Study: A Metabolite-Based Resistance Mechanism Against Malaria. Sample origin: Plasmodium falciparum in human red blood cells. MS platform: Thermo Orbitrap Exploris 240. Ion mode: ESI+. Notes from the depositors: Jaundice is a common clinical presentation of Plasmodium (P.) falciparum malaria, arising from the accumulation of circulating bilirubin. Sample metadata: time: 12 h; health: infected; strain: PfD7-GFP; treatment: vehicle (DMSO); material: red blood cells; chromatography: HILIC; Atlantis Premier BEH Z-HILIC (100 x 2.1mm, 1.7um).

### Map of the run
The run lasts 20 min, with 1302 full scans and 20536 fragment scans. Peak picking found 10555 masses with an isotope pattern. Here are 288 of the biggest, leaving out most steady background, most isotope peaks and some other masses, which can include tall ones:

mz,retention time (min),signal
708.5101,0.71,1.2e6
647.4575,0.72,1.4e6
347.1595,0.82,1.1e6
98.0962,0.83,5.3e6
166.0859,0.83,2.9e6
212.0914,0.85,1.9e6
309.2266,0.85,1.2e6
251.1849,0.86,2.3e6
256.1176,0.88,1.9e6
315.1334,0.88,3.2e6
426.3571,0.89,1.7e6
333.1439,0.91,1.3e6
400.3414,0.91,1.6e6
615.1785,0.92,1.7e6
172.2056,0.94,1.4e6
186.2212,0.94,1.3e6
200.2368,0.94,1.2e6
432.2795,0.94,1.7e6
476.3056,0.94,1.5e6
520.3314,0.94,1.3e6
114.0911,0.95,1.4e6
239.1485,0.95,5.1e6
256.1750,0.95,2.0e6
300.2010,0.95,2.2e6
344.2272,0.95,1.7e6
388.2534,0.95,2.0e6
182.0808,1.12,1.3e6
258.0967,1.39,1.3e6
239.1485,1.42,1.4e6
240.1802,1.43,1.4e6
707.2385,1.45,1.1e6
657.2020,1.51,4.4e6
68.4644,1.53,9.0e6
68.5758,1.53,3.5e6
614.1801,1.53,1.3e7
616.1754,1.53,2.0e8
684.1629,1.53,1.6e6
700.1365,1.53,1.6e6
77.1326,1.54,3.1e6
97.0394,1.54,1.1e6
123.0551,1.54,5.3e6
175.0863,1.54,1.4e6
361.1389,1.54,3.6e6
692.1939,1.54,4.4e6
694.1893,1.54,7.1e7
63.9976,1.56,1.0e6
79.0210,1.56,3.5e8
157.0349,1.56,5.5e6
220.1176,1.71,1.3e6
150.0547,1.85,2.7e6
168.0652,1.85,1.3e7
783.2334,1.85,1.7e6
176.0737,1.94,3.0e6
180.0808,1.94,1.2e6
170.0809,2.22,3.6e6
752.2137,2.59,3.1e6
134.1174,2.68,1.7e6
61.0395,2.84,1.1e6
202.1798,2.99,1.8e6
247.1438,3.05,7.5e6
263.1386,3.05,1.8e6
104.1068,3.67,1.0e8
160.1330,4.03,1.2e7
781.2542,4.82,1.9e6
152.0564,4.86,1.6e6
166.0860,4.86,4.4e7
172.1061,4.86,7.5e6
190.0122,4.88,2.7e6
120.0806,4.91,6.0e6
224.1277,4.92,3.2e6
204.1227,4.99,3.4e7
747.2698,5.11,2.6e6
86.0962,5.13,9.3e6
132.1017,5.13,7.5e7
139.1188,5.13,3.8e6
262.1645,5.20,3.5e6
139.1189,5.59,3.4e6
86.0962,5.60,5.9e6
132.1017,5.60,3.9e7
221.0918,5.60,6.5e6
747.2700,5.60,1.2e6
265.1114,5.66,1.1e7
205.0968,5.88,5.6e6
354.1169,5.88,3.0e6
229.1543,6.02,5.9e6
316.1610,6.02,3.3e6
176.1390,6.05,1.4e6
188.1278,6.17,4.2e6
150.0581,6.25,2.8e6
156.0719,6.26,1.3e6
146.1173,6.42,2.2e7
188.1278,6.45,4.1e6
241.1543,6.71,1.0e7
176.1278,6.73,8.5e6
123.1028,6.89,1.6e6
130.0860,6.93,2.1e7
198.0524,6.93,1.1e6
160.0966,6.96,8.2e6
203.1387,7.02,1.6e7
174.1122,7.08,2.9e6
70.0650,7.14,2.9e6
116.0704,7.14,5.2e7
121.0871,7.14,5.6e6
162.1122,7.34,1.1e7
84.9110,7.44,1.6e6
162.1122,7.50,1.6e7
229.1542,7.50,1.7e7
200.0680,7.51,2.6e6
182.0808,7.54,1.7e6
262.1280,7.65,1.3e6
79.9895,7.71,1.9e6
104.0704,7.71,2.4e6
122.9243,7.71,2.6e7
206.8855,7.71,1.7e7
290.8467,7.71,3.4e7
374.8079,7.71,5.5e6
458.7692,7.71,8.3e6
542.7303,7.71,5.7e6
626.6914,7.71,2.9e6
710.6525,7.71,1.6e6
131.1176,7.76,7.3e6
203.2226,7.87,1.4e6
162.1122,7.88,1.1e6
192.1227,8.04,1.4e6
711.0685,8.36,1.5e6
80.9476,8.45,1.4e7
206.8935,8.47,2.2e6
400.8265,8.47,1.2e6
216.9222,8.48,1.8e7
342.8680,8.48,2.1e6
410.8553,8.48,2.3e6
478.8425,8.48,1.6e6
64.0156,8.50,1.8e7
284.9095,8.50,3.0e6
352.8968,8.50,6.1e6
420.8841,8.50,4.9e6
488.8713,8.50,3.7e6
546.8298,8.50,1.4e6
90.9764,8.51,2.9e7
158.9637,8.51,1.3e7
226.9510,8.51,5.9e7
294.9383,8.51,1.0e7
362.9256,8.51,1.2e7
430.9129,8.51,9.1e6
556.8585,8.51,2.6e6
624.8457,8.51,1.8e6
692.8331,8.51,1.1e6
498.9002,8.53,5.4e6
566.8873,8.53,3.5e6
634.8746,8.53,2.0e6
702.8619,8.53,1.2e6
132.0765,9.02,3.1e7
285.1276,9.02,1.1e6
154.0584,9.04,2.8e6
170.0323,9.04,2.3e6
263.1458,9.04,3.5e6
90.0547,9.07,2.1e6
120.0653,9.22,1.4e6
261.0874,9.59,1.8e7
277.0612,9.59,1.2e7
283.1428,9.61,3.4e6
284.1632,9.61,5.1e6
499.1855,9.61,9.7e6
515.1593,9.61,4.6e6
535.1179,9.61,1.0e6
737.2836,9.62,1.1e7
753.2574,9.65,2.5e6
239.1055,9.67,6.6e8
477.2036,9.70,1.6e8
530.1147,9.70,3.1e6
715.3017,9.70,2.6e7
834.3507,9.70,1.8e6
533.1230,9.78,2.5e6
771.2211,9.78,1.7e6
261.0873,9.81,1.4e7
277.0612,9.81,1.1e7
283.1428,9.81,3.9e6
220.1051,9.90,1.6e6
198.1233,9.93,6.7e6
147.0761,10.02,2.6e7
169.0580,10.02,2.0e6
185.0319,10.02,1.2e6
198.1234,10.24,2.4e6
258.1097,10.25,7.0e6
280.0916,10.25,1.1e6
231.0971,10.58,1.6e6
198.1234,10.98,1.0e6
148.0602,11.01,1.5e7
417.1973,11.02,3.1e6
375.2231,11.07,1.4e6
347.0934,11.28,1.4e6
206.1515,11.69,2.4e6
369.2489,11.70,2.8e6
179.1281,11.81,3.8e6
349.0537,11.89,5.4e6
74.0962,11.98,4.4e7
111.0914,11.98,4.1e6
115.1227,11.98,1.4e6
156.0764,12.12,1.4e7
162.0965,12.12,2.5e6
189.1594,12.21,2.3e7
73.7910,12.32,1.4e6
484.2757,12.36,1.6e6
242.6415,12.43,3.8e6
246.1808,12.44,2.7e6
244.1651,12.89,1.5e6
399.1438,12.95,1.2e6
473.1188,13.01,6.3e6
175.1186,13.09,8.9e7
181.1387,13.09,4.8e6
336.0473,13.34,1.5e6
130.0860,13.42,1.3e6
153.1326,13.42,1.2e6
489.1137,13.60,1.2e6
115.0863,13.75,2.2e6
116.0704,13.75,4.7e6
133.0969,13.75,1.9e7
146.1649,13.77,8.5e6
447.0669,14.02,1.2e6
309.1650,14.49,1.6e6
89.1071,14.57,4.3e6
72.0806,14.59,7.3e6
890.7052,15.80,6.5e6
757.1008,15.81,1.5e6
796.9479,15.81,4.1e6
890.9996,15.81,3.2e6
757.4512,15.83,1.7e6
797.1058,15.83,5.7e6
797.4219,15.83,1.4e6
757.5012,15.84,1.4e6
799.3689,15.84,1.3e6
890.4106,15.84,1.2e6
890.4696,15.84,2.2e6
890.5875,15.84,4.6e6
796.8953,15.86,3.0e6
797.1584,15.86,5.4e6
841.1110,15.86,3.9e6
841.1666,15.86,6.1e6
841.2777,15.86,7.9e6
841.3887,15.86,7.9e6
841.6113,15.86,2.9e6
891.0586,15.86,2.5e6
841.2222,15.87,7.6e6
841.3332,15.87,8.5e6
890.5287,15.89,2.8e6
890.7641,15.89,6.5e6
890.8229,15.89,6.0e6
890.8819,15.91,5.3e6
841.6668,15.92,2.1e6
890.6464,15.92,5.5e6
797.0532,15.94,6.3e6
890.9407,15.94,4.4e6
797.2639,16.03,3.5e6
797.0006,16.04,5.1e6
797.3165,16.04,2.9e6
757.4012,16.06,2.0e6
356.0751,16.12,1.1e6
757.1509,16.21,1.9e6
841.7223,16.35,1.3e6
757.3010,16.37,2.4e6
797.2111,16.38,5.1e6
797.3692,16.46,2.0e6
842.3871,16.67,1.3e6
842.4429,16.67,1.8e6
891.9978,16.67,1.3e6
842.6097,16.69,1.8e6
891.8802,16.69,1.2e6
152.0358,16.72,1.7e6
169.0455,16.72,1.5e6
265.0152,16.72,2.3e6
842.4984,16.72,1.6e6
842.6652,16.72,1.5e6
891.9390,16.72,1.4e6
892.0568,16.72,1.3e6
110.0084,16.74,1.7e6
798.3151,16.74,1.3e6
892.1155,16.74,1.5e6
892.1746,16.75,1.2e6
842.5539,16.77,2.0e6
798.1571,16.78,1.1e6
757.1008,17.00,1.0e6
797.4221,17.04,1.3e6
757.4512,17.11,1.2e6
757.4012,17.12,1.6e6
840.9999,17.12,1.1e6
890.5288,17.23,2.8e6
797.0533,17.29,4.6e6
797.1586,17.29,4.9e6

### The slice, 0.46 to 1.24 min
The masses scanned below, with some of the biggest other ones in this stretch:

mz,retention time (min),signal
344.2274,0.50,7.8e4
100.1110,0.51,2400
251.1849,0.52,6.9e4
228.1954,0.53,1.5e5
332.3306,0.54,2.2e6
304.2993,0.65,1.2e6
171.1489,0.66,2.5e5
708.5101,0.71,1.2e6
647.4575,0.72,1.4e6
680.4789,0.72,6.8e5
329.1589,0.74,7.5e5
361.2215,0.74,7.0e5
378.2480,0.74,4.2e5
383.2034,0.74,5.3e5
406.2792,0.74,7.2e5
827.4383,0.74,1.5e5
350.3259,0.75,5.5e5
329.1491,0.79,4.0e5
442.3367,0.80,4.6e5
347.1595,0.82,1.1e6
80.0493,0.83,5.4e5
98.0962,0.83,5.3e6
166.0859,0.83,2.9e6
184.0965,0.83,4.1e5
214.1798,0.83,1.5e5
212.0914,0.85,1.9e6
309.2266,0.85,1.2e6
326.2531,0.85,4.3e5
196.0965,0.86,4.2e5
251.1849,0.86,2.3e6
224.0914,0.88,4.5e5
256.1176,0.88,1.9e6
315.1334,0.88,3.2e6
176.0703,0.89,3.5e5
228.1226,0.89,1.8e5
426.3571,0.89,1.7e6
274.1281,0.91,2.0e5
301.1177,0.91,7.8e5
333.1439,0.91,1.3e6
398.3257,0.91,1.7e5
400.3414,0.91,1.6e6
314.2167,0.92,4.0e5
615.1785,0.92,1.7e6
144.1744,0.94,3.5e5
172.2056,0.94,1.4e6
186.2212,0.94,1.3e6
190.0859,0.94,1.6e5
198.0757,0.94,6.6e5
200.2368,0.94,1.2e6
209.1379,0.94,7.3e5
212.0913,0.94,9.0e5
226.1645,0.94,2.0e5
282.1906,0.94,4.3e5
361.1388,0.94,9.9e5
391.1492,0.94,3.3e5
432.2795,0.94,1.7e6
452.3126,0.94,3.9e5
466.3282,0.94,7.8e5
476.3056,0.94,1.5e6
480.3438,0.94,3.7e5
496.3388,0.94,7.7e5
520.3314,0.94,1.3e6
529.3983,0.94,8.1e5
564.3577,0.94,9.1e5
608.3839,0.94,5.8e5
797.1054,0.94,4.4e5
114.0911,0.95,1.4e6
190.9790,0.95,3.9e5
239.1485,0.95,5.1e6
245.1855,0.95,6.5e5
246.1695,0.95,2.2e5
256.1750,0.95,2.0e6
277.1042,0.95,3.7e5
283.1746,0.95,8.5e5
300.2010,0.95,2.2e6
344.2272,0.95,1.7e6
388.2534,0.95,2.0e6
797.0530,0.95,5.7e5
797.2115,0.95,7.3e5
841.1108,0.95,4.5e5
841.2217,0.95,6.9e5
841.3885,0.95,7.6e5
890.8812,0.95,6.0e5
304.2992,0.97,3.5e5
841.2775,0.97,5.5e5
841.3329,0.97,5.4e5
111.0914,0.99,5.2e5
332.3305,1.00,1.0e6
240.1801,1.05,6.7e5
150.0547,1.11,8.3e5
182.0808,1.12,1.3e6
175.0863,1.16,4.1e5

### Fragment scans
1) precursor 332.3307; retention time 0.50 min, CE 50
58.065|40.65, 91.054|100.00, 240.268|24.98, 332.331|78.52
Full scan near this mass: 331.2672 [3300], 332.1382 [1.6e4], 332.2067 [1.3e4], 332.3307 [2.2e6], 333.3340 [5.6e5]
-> Benzyl-dimethyl-tetradecylammonium, CCCCCCCCCCCCCC[N+](C)(C)Cc1ccccc1 or a close isomer (C23H42N, [M]+). Class: Benzene and substituted derivatives.
Peak formulas, by exact mass: 58.065 = C3H8N+ | 91.054 = C7H7+ | 240.268 = C16H34N+ | 332.331 = C23H42N+ precursor

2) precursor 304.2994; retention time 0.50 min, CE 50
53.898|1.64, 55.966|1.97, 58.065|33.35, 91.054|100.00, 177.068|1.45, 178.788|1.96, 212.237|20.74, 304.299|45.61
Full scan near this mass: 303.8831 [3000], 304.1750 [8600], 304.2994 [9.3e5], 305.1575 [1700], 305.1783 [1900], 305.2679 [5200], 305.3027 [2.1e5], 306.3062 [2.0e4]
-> Ion formula C21H38N+; adduct and structure open. Class: Benzene and substituted derivatives.
Peak formulas, by exact mass: 58.065 = C3H8N+ | 91.054 = C7H7+ | 212.237 = C14H30N+ | 304.299 = C21H38N+ precursor

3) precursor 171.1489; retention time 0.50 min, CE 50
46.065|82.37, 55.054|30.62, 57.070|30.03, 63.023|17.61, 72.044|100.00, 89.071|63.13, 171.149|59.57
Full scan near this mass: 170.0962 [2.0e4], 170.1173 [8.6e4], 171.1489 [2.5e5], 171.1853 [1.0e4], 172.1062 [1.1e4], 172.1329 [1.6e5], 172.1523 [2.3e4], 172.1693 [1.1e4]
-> 3-Cyclohexyl-1,1-dimethylurea, CN(C)C(=O)NC1CCCCC1; C9H18N2O, [M+H]+. No standard was run. Class: Organic carbonic acids and derivatives.
Chance of each structure for C9H18N2O [M+H]+: 3-Cyclohexyl-1,1-dimethylurea, CN(C)C(=O)NC1CCCCC1 (0.90) | not listed (0.10)
Peak formulas, by exact mass: 46.065 = C2H8N+ | 55.054 = C4H7+ | 57.070 = C4H9+ | 63.023 = C5H3+ | 72.044 = C3H6NO+ | 89.071 = C3H9N2O+ | 171.149 = C9H19N2O+ precursor

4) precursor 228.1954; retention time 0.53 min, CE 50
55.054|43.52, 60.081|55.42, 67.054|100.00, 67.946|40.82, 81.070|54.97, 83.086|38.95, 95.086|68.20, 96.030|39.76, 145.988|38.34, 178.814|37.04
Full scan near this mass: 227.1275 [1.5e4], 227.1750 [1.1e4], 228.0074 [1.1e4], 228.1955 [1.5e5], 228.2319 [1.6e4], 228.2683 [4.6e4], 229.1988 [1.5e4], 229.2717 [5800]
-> Ion formula C13H26NO2+; adduct and structure open.
Peak formulas, by exact mass: 55.054 = C4H7+ | 60.081 = C3H10N+ | 67.054 = C5H7+ | 81.070 = C6H9+ | 83.086 = C6H11+ | 95.086 = C7H11+

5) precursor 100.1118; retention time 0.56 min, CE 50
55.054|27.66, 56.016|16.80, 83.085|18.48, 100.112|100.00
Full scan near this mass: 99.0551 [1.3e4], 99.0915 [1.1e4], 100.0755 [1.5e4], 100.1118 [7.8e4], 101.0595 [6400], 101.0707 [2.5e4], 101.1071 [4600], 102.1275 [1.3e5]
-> Ion formula C6H14N+; adduct and structure open.
Peak formulas, by exact mass: 55.054 = C4H7+ | 83.085 = C6H11+ | 100.112 = C6H14N+ precursor

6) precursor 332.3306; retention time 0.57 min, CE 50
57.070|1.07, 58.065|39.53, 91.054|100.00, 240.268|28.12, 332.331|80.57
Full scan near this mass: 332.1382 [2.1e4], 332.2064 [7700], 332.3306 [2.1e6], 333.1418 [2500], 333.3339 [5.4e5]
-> Benzyl-dimethyl-tetradecylammonium, CCCCCCCCCCCCCC[N+](C)(C)Cc1ccccc1 or a close isomer (C23H42N, [M]+). Class: Benzene and substituted derivatives.
Peak formulas, by exact mass: 58.065 = C3H8N+ | 91.054 = C7H7+ | 240.268 = C16H34N+ | 332.331 = C23H42N+ precursor

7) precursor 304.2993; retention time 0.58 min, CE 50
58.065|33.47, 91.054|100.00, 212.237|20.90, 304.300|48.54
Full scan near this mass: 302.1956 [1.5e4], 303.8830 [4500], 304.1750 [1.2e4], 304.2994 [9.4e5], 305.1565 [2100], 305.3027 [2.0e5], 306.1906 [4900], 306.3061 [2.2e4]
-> Benzododecinium, CCCCCCCCCCCC[N+](C)(C)Cc1ccccc1 or a close isomer (C21H38N, [M]+). Class: Benzene and substituted derivatives.
Peak formulas, by exact mass: 58.065 = C3H8N+ | 91.054 = C7H7+ | 212.237 = C14H30N+ | 304.300 = C21H38N+ precursor

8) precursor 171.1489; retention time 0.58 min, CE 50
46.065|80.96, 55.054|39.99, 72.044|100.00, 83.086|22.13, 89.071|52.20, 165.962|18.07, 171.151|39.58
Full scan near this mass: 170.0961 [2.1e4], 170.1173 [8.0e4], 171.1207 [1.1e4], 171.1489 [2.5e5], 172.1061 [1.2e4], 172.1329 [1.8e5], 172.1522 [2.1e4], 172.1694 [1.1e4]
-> 3-Cyclohexyl-1,1-dimethylurea, CN(C)C(=O)NC1CCCCC1; C9H18N2O, [M+H]+. No standard was run. Class: Organic carbonic acids and derivatives.
Chance of each structure for C9H18N2O [M+H]+: 3-Cyclohexyl-1,1-dimethylurea, CN(C)C(=O)NC1CCCCC1 (0.92) | not listed (0.08)
Peak formulas, by exact mass: 46.065 = C2H8N+ | 55.054 = C4H7+ | 72.044 = C3H6NO+ | 83.086 = C6H11+ (*C1CCCCC1) | 89.071 = C3H9N2O+

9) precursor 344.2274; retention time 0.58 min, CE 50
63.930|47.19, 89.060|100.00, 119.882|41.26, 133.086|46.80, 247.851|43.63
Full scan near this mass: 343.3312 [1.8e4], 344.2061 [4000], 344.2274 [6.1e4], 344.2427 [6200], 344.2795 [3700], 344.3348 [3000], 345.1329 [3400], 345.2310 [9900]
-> heptaethylene glycol, OCCOCCOCCOCCOCCOCCOCCO; C14H30O8, [M+NH4]+. No standard was run.
Chance of each structure for C14H30O8 [M+NH4]+: heptaethylene glycol, OCCOCCOCCOCCOCCOCCOCCO (0.96) | not listed (0.04)
Peak formulas, by exact mass: 89.060 = C4H9O2+ (*CCOCCO) | 133.086 = C6H13O3+ (*CCOCCOCCO)

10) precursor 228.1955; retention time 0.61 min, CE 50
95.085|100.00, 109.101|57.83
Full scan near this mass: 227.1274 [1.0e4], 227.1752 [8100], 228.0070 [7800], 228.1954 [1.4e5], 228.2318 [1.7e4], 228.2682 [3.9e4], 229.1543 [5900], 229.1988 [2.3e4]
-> Ion formula C13H26NO2+; adduct and structure open.
Peak formulas, by exact mass: 95.085 = C7H11+ | 109.101 = C8H13+

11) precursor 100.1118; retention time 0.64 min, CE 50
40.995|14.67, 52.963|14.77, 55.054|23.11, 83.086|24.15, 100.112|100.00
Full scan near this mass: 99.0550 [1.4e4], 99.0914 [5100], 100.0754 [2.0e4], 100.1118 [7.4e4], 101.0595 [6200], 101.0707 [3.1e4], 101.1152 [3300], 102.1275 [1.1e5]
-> Ion formula C6H14N+; adduct and structure open. Class: Organonitrogen compounds.
Peak formulas, by exact mass: 55.054 = C4H7+ | 83.086 = C6H11+ | 100.112 = C6H14N+ precursor

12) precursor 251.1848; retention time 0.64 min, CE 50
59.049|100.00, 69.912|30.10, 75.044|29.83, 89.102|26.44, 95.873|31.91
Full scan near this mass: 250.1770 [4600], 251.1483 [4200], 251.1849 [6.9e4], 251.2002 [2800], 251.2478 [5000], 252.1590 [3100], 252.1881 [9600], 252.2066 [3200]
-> Ion formula C12H27O5+; adduct and structure open.
Chance of each structure for C12H26O5 [M+H]+: Tetrapropylene glycol, CC(O)COC(C)COC(C)COC(C)CO (0.28) | CC(O)COC(C)COCC(C)OCC(C)O (0.03) | not listed (0.69)
Peak formulas, by exact mass: 59.049 = C3H7O+ | 75.044 = C3H7O2+

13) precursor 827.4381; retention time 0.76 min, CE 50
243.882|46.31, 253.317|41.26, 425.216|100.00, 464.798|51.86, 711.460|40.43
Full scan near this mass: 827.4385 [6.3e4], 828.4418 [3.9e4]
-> Tentative composition C40H68NaO16+.

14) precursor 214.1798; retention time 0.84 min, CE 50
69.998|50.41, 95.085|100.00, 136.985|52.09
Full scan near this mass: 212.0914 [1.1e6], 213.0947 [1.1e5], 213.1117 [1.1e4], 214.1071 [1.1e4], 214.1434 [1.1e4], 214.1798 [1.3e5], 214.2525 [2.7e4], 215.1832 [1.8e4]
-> Ion formula C12H24NO2+; adduct and structure open.

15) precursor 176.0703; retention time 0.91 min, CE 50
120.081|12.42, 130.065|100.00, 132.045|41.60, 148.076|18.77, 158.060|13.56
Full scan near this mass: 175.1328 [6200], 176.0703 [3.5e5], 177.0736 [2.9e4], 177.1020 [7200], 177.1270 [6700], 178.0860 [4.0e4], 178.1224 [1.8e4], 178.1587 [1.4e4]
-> Likely formula C10H9NO2 ([M+H]+, ion C10H10NO2+).
Peak formulas, by exact mass: 120.081 = C8H10N+ | 130.065 = C9H8N+ | 132.045 = C8H6NO+ | 148.076 = C9H10NO+ | 158.060 = C10H8NO+

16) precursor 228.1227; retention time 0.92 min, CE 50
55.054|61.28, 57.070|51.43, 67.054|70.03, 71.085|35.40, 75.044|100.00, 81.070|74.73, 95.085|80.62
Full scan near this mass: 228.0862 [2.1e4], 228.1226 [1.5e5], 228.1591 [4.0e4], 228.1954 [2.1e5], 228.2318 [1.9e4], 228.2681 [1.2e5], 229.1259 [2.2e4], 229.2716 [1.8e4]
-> Likely formula C11H14O4 ([M+NH4]+, ion C11H18NO4+). The spectrum may be mixed.
Peak formulas, by exact mass: 55.054 = C4H7+ | 57.070 = C4H9+ | 67.054 = C5H7+ | 71.085 = C5H11+ | 75.044 = C3H7O2+ | 81.070 = C6H9+ | 95.085 = C7H11+

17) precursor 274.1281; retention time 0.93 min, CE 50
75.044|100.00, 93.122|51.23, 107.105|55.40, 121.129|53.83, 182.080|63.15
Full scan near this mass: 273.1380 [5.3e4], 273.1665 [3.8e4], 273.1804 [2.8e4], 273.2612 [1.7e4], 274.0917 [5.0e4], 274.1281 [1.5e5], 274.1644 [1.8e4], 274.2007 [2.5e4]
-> Ion formula C12H20NO6+; adduct and structure open. Another ion of the same compound would help confirm this.
Peak formulas, by exact mass: 75.044 = C3H7O2+ | 182.080 = C9H12NO3+

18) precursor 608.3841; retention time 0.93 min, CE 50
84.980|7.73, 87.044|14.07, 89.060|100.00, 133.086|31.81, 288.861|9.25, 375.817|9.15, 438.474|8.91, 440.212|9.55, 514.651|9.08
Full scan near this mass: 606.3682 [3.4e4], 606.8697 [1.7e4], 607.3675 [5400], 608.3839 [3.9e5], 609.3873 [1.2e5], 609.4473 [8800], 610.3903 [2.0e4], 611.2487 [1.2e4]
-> HO-PEG13-OH, OCCOCCOCCOCCOCCOCCOCCOCCOCCOCCOCCOCCOCCO; C26H54O14, [M+NH4]+. No standard was run. Class: Organooxygen compounds.
Chance of each structure for C26H54O14 [M+NH4]+: HO-PEG13-OH, OCCOCCOCCOCCOCCOCCOCCOCCOCCOCCOCCOCCOCCO (0.93) | not listed (0.07)
Peak formulas, by exact mass: 87.044 = C4H7O2+ | 89.060 = C4H9O2+ (*CCOCCO) | 133.086 = C6H13O3+ (*CCOCCOCCO)

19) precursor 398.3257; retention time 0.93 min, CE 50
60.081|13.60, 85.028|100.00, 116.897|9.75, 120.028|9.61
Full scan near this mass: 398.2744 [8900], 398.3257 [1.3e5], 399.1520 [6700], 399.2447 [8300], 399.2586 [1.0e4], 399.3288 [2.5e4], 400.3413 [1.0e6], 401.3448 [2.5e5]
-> Ion formula C23H44NO4+; adduct and structure open. Class: Fatty Acyls.
Peak formulas, by exact mass: 60.081 = C3H10N+ | 85.028 = C4H5O2+

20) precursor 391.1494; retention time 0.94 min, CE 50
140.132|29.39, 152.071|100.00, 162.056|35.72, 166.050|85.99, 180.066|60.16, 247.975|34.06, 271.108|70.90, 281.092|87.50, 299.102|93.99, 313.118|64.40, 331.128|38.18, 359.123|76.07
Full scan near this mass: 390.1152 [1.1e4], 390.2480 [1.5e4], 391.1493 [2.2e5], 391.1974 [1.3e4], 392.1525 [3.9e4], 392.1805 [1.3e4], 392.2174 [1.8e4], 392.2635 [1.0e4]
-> Likely formula C19H22N2O7 ([M+H]+, ion C19H23N2O7+).
Peak formulas, by exact mass: 152.071 = C8H10NO2+ | 162.056 = C9H8NO2+ | 166.050 = C8H8NO3+ | 180.066 = C9H10NO3+ | 271.108 = C15H15N2O3+ | 281.092 = C16H13N2O3+ | 299.102 = C16H15N2O4+ | 313.118 = C17H17N2O4+ | 331.128 = C17H19N2O5+ | 359.123 = C18H19N2O6+

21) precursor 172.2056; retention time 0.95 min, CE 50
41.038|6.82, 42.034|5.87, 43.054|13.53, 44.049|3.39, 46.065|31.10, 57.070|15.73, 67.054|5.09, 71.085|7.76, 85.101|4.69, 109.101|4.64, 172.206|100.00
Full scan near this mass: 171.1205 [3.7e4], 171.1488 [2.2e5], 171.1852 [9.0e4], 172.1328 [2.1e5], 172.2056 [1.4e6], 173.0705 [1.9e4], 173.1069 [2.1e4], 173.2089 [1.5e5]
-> Likely formula C11H25N ([M+H]+, ion C11H26N+). Class: Organonitrogen compounds.
Chance of each structure for C11H25N [M+H]+: N,N-dimethylnonan-1-amine, CCCCCCCCCN(C)C (0.46) | not listed (0.54)
Peak formulas, by exact mass: 41.038 = C3H5+ | 43.054 = C3H7+ | 44.049 = C2H6N+ | 46.065 = C2H8N+ | 57.070 = C4H9+ | 71.085 = C5H11+ | 85.101 = C6H13+ | 172.206 = C11H26N+ precursor

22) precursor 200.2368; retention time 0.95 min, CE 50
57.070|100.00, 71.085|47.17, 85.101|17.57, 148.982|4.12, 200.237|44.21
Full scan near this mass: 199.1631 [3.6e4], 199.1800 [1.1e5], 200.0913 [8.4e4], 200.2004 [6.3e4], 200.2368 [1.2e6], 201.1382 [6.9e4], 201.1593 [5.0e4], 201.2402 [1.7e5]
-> Ion formula C13H30N+; adduct and structure open. Class: Organonitrogen compounds.
Peak formulas, by exact mass: 57.070 = C4H9+ | 71.085 = C5H11+ | 85.101 = C6H13+ | 200.237 = C13H30N+ precursor

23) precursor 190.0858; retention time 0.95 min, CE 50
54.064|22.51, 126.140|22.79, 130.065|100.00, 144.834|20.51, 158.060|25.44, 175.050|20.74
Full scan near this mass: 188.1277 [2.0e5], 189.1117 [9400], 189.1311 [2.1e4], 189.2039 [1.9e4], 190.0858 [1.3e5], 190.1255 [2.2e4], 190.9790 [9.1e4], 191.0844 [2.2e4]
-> Likely formula C11H11NO2 ([M+H]+, ion C11H12NO2+).
Peak formulas, by exact mass: 130.065 = C9H8N+ | 158.060 = C10H8NO+

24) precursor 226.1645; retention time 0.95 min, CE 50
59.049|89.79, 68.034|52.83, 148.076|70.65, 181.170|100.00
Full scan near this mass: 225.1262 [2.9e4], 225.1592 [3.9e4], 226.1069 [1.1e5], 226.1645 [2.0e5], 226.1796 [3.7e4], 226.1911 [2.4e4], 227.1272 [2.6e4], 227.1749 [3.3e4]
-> Ion formula C9H24NO5+; adduct and structure open. Another ion of the same compound would help confirm this. Much of the strong signal is not assigned to this ion. The spectrum may be mixed.

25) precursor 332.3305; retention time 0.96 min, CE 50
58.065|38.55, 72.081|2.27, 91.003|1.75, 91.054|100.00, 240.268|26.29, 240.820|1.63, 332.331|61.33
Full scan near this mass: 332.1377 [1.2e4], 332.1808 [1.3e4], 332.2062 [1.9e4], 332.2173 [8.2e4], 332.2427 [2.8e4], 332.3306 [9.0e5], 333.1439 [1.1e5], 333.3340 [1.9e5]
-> Ion formula C23H42N+; adduct and structure open. Class: Benzene and substituted derivatives.
Peak formulas, by exact mass: 58.065 = C3H8N+ | 91.054 = C7H7+ | 240.268 = C16H34N+ | 332.331 = C23H42N+ precursor

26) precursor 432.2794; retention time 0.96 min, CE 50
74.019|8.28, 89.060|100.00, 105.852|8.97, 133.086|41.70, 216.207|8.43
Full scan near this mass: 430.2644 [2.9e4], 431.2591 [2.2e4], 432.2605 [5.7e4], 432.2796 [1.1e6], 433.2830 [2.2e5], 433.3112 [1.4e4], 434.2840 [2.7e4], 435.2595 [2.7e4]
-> Ion formula C18H42NO10+; adduct and structure open.
Peak formulas, by exact mass: 89.060 = C4H9O2+ | 133.086 = C6H13O3+

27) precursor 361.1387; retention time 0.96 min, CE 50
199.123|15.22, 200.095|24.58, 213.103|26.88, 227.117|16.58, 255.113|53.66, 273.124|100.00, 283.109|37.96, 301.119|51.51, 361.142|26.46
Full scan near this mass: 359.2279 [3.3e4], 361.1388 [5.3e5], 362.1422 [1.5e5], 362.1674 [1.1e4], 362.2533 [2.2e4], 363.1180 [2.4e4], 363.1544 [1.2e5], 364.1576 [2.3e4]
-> Likely formula C18H20N2O6 ([M+H]+, ion C18H21N2O6+).
Chance of each structure for C18H20N2O6 [M+H]+: CC1=C(CCC(=O)O)C(=Cc2[nH]c(C=O)c(C)c2CCC(=O)O)NC1=O (in silico) (0.09) | Cc1c(-c2[nH]c(C=O)c(CCC(=O)O)c2C)[nH]c(C=O)c1CCC(=O)O (in silico) (0.03) | Cc1c(C=O)[nH]c(-c2[nH]c(C=O)c(C)c2CCC(=O)O)c1CCC(=O)O (in silico) (0.03) | not listed (0.85)
Peak formulas, by exact mass: 199.123 = C13H15N2+ | 200.095 = C12H12N2O+• | 227.117 = C14H15N2O+ | 255.113 = C15H15N2O2+ | 273.124 = C15H17N2O3+ | 361.142 = C18H21N2O6+ precursor

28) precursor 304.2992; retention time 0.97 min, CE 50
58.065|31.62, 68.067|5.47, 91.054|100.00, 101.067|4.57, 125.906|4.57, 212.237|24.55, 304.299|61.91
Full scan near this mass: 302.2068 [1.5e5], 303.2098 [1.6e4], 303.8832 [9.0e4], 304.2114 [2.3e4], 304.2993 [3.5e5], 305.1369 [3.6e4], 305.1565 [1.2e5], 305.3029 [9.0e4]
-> Benzododecinium, CCCCCCCCCCCC[N+](C)(C)Cc1ccccc1 or a close isomer (C21H38N, [M]+). Class: Benzene and substituted derivatives.
Peak formulas, by exact mass: 58.065 = C3H8N+ | 91.054 = C7H7+ | 212.237 = C14H30N+ | 304.299 = C21H38N+ precursor

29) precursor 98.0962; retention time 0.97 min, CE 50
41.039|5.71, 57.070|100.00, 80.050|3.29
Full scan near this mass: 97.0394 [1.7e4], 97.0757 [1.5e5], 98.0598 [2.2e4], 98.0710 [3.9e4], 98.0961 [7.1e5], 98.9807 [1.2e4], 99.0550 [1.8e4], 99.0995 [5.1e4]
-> Ion formula C6H12N+; adduct and structure open.
Peak formulas, by exact mass: 41.039 = C3H5+ | 57.070 = C4H9+

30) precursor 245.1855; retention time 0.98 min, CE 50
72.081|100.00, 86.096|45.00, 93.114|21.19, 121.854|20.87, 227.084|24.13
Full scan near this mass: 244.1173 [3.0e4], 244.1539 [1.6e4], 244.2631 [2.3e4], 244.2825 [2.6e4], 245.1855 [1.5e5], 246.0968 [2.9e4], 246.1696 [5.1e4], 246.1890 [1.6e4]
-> Ion formula C12H25N2O3+; adduct and structure open. Class: Carboxylic acids and derivatives.
Chance of each structure for C12H24N2O3 [M+H]+: H-Leu-Ile-OH, CCC(C)C(NC(=O)C(N)CC(C)C)C(=O)O (0.16) | not listed (0.84)
Peak formulas, by exact mass: 72.081 = C4H10N+ | 86.096 = C5H12N+

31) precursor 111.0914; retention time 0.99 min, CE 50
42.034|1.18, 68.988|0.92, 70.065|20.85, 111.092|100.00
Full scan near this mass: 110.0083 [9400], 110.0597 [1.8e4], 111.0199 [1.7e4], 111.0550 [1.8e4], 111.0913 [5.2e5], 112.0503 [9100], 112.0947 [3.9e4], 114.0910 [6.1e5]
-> Ion formula C6H11N2+; adduct and structure open.
Peak formulas, by exact mass: 42.034 = C2H4N+ | 70.065 = C4H8N+ | 111.092 = C6H11N2+ precursor

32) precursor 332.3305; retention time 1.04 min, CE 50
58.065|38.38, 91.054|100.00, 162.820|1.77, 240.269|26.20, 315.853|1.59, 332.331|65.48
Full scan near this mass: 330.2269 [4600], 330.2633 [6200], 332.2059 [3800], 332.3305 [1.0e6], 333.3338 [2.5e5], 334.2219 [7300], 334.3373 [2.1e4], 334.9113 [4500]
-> Ion formula C23H42N+; adduct and structure open. Class: Benzene and substituted derivatives.
Peak formulas, by exact mass: 58.065 = C3H8N+ | 91.054 = C7H7+ | 240.269 = C16H34N+ | 332.331 = C23H42N+ precursor

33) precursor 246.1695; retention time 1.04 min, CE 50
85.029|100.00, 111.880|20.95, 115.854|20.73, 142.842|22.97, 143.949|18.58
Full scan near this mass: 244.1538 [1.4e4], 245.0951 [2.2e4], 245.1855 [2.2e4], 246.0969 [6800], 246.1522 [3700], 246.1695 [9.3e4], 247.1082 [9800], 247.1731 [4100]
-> Ion formula C12H24NO4+; adduct and structure open.
Peak formulas, by exact mass: 85.029 = C4H5O2+

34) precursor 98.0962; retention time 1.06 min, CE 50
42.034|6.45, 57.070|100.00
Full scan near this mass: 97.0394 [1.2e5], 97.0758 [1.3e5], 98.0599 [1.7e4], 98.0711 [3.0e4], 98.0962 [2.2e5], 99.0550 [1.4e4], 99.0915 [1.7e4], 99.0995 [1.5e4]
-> Ion formula C6H12N+; adduct and structure open.
Peak formulas, by exact mass: 42.034 = C2H4N+ | 57.070 = C4H9+

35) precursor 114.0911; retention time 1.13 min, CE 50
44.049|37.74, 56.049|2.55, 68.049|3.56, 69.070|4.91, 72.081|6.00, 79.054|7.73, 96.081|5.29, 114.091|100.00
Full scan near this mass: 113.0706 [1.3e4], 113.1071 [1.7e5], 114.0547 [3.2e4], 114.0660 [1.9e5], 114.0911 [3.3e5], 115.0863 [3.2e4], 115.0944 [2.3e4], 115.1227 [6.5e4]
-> Ion formula C6H12NO+; adduct and structure open.
Peak formulas, by exact mass: 44.049 = C2H6N+ | 56.049 = C3H6N+ | 68.049 = C4H6N+ | 69.070 = C5H9+ | 72.081 = C4H10N+ | 79.054 = C6H7+ | 96.081 = C6H10N+ | 114.091 = C6H12NO+ precursor

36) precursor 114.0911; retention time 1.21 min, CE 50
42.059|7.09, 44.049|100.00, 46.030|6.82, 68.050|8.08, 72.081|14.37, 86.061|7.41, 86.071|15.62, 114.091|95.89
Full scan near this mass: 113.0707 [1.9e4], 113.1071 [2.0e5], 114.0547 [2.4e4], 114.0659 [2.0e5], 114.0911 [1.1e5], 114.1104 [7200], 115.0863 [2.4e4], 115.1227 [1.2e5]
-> Ion formula C6H12NO+; adduct and structure open.
Peak formulas, by exact mass: 44.049 = C2H6N+ | 68.050 = C4H6N+ | 72.081 = C4H10N+ | 86.061 = C4H8NO+ | 114.091 = C6H12NO+ precursor

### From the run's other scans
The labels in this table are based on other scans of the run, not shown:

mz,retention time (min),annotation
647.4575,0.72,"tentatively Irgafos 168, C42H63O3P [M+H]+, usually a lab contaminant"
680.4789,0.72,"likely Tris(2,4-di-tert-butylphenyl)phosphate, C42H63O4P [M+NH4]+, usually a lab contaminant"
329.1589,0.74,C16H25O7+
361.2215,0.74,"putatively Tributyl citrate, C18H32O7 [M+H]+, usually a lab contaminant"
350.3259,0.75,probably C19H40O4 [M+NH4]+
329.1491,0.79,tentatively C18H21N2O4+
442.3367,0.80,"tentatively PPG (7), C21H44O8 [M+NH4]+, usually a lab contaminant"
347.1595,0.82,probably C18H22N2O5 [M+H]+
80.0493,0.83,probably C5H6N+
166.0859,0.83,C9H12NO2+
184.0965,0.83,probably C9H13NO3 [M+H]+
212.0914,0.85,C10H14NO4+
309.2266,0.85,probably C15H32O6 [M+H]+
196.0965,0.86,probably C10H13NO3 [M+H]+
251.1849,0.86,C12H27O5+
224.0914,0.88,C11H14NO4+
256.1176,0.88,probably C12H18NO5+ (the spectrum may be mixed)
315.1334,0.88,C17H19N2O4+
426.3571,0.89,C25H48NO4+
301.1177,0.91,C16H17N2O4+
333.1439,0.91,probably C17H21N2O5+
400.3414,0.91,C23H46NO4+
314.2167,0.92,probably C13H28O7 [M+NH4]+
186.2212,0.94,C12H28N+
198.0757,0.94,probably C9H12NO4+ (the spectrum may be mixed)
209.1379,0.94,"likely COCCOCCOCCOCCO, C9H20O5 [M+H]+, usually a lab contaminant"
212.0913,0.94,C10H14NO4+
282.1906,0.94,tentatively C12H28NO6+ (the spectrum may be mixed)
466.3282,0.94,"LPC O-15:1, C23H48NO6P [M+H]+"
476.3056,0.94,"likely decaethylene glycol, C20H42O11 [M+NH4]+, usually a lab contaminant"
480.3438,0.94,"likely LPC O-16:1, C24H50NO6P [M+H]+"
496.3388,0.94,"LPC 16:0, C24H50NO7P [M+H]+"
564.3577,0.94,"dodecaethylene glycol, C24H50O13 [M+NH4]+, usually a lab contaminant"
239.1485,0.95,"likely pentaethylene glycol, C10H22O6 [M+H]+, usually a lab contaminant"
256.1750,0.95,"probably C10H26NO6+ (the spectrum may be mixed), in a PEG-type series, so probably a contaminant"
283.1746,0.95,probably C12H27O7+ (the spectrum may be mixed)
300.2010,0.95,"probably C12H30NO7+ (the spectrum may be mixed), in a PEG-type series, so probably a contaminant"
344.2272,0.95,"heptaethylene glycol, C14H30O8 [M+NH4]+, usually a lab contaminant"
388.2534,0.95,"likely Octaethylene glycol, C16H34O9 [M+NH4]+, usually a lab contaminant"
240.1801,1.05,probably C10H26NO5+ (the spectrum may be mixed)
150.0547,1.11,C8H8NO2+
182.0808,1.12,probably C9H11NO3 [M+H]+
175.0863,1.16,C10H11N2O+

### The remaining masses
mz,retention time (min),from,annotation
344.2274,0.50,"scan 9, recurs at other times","heptaethylene glycol, C14H30O8 [M+NH4]+, usually a lab contaminant (perhaps background, or a peak's tail)"
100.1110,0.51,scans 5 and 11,C6H14N+
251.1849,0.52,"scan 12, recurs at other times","C12H27O5+ (perhaps background, or a peak's tail)"
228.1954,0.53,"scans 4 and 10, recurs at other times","C13H26NO2+ (perhaps background, or a peak's tail)"
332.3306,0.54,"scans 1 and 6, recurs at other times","Benzyl-dimethyl-tetradecylammonium or an isomer, C23H42N [M]+, usually a lab contaminant (perhaps background, or a peak's tail)"
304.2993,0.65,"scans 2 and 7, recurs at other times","Benzododecinium or an isomer, C21H38N [M]+, usually a lab contaminant (perhaps background, or a peak's tail)"
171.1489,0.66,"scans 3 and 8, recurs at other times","3-Cyclohexyl-1,1-dimethylurea, C9H18N2O [M+H]+ (perhaps background, or a peak's tail)"
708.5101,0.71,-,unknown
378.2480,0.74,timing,"probably [M+NH4]+ of the molecule that gives 361.2215 (putatively Tributyl citrate), usually a lab contaminant"
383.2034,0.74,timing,"probably [M+Na]+ of the molecule that gives 361.2215 (putatively Tributyl citrate), usually a lab contaminant"
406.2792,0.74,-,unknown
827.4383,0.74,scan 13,tentatively C40H68NaO16+
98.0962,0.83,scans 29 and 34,C6H12N+
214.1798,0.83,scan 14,probably C12H24NO2+
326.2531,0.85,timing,probably [M+NH4]+ of the molecule that gives 309.2266 (C15H32O6)
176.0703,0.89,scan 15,probably C10H9NO2 [M+H]+
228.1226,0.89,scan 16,probably C11H14O4 [M+NH4]+ (the spectrum may be mixed)
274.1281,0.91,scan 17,probably C12H20NO6+
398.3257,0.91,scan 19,C23H44NO4+
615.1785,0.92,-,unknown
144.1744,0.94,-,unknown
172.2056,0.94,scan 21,probably C11H25N [M+H]+
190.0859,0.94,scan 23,probably C11H11NO2 [M+H]+
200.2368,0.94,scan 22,C13H30N+
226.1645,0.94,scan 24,probably C9H24NO5+ (the spectrum may be mixed)
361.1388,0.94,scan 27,probably C18H20N2O6 [M+H]+
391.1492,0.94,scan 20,probably C19H22N2O7 [M+H]+
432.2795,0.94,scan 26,"C18H42NO10+, in a PEG-type series, so probably a contaminant"
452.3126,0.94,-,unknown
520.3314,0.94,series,"probably a PEG-type polymer or detergent, one of a series with steps of C2H4O"
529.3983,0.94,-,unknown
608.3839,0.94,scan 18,"HO-PEG13-OH, C26H54O14 [M+NH4]+, usually a lab contaminant"
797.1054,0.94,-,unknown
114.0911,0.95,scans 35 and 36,C6H12NO+
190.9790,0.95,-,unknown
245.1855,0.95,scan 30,C12H25N2O3+
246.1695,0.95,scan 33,C12H24NO4+
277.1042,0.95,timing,"probably [M+K]+ of the molecule that gives 239.1485 (likely pentaethylene glycol), usually a lab contaminant"
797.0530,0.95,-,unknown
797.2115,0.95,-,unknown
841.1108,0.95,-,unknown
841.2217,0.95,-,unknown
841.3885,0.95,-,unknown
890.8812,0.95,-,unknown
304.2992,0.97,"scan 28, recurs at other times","Benzododecinium or an isomer, C21H38N [M]+, usually a lab contaminant (perhaps background, or a peak's tail)"
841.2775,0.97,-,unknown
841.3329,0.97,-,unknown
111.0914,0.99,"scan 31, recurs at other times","C6H11N2+ (perhaps background, or a peak's tail)"
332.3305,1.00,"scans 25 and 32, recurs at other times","C23H42N+ (perhaps background, or a peak's tail)"

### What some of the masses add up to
- At 0.74 min, 3 masses probably come from one molecule, putatively Tributyl citrate (C18H32O7), usually a lab contaminant: 361.2215 [M+H]+, 383.2034 [M+Na]+ and 378.2480 [M+NH4]+.
- At 0.85 min, 2 masses probably come from one molecule, C15H32O6: 309.2266 [M+H]+ and 326.2531 [M+NH4]+.
- At 0.95 min, 2 masses probably come from one molecule, likely pentaethylene glycol (C10H22O6), usually a lab contaminant: 239.1485 [M+H]+ and 277.1042 [M+K]+.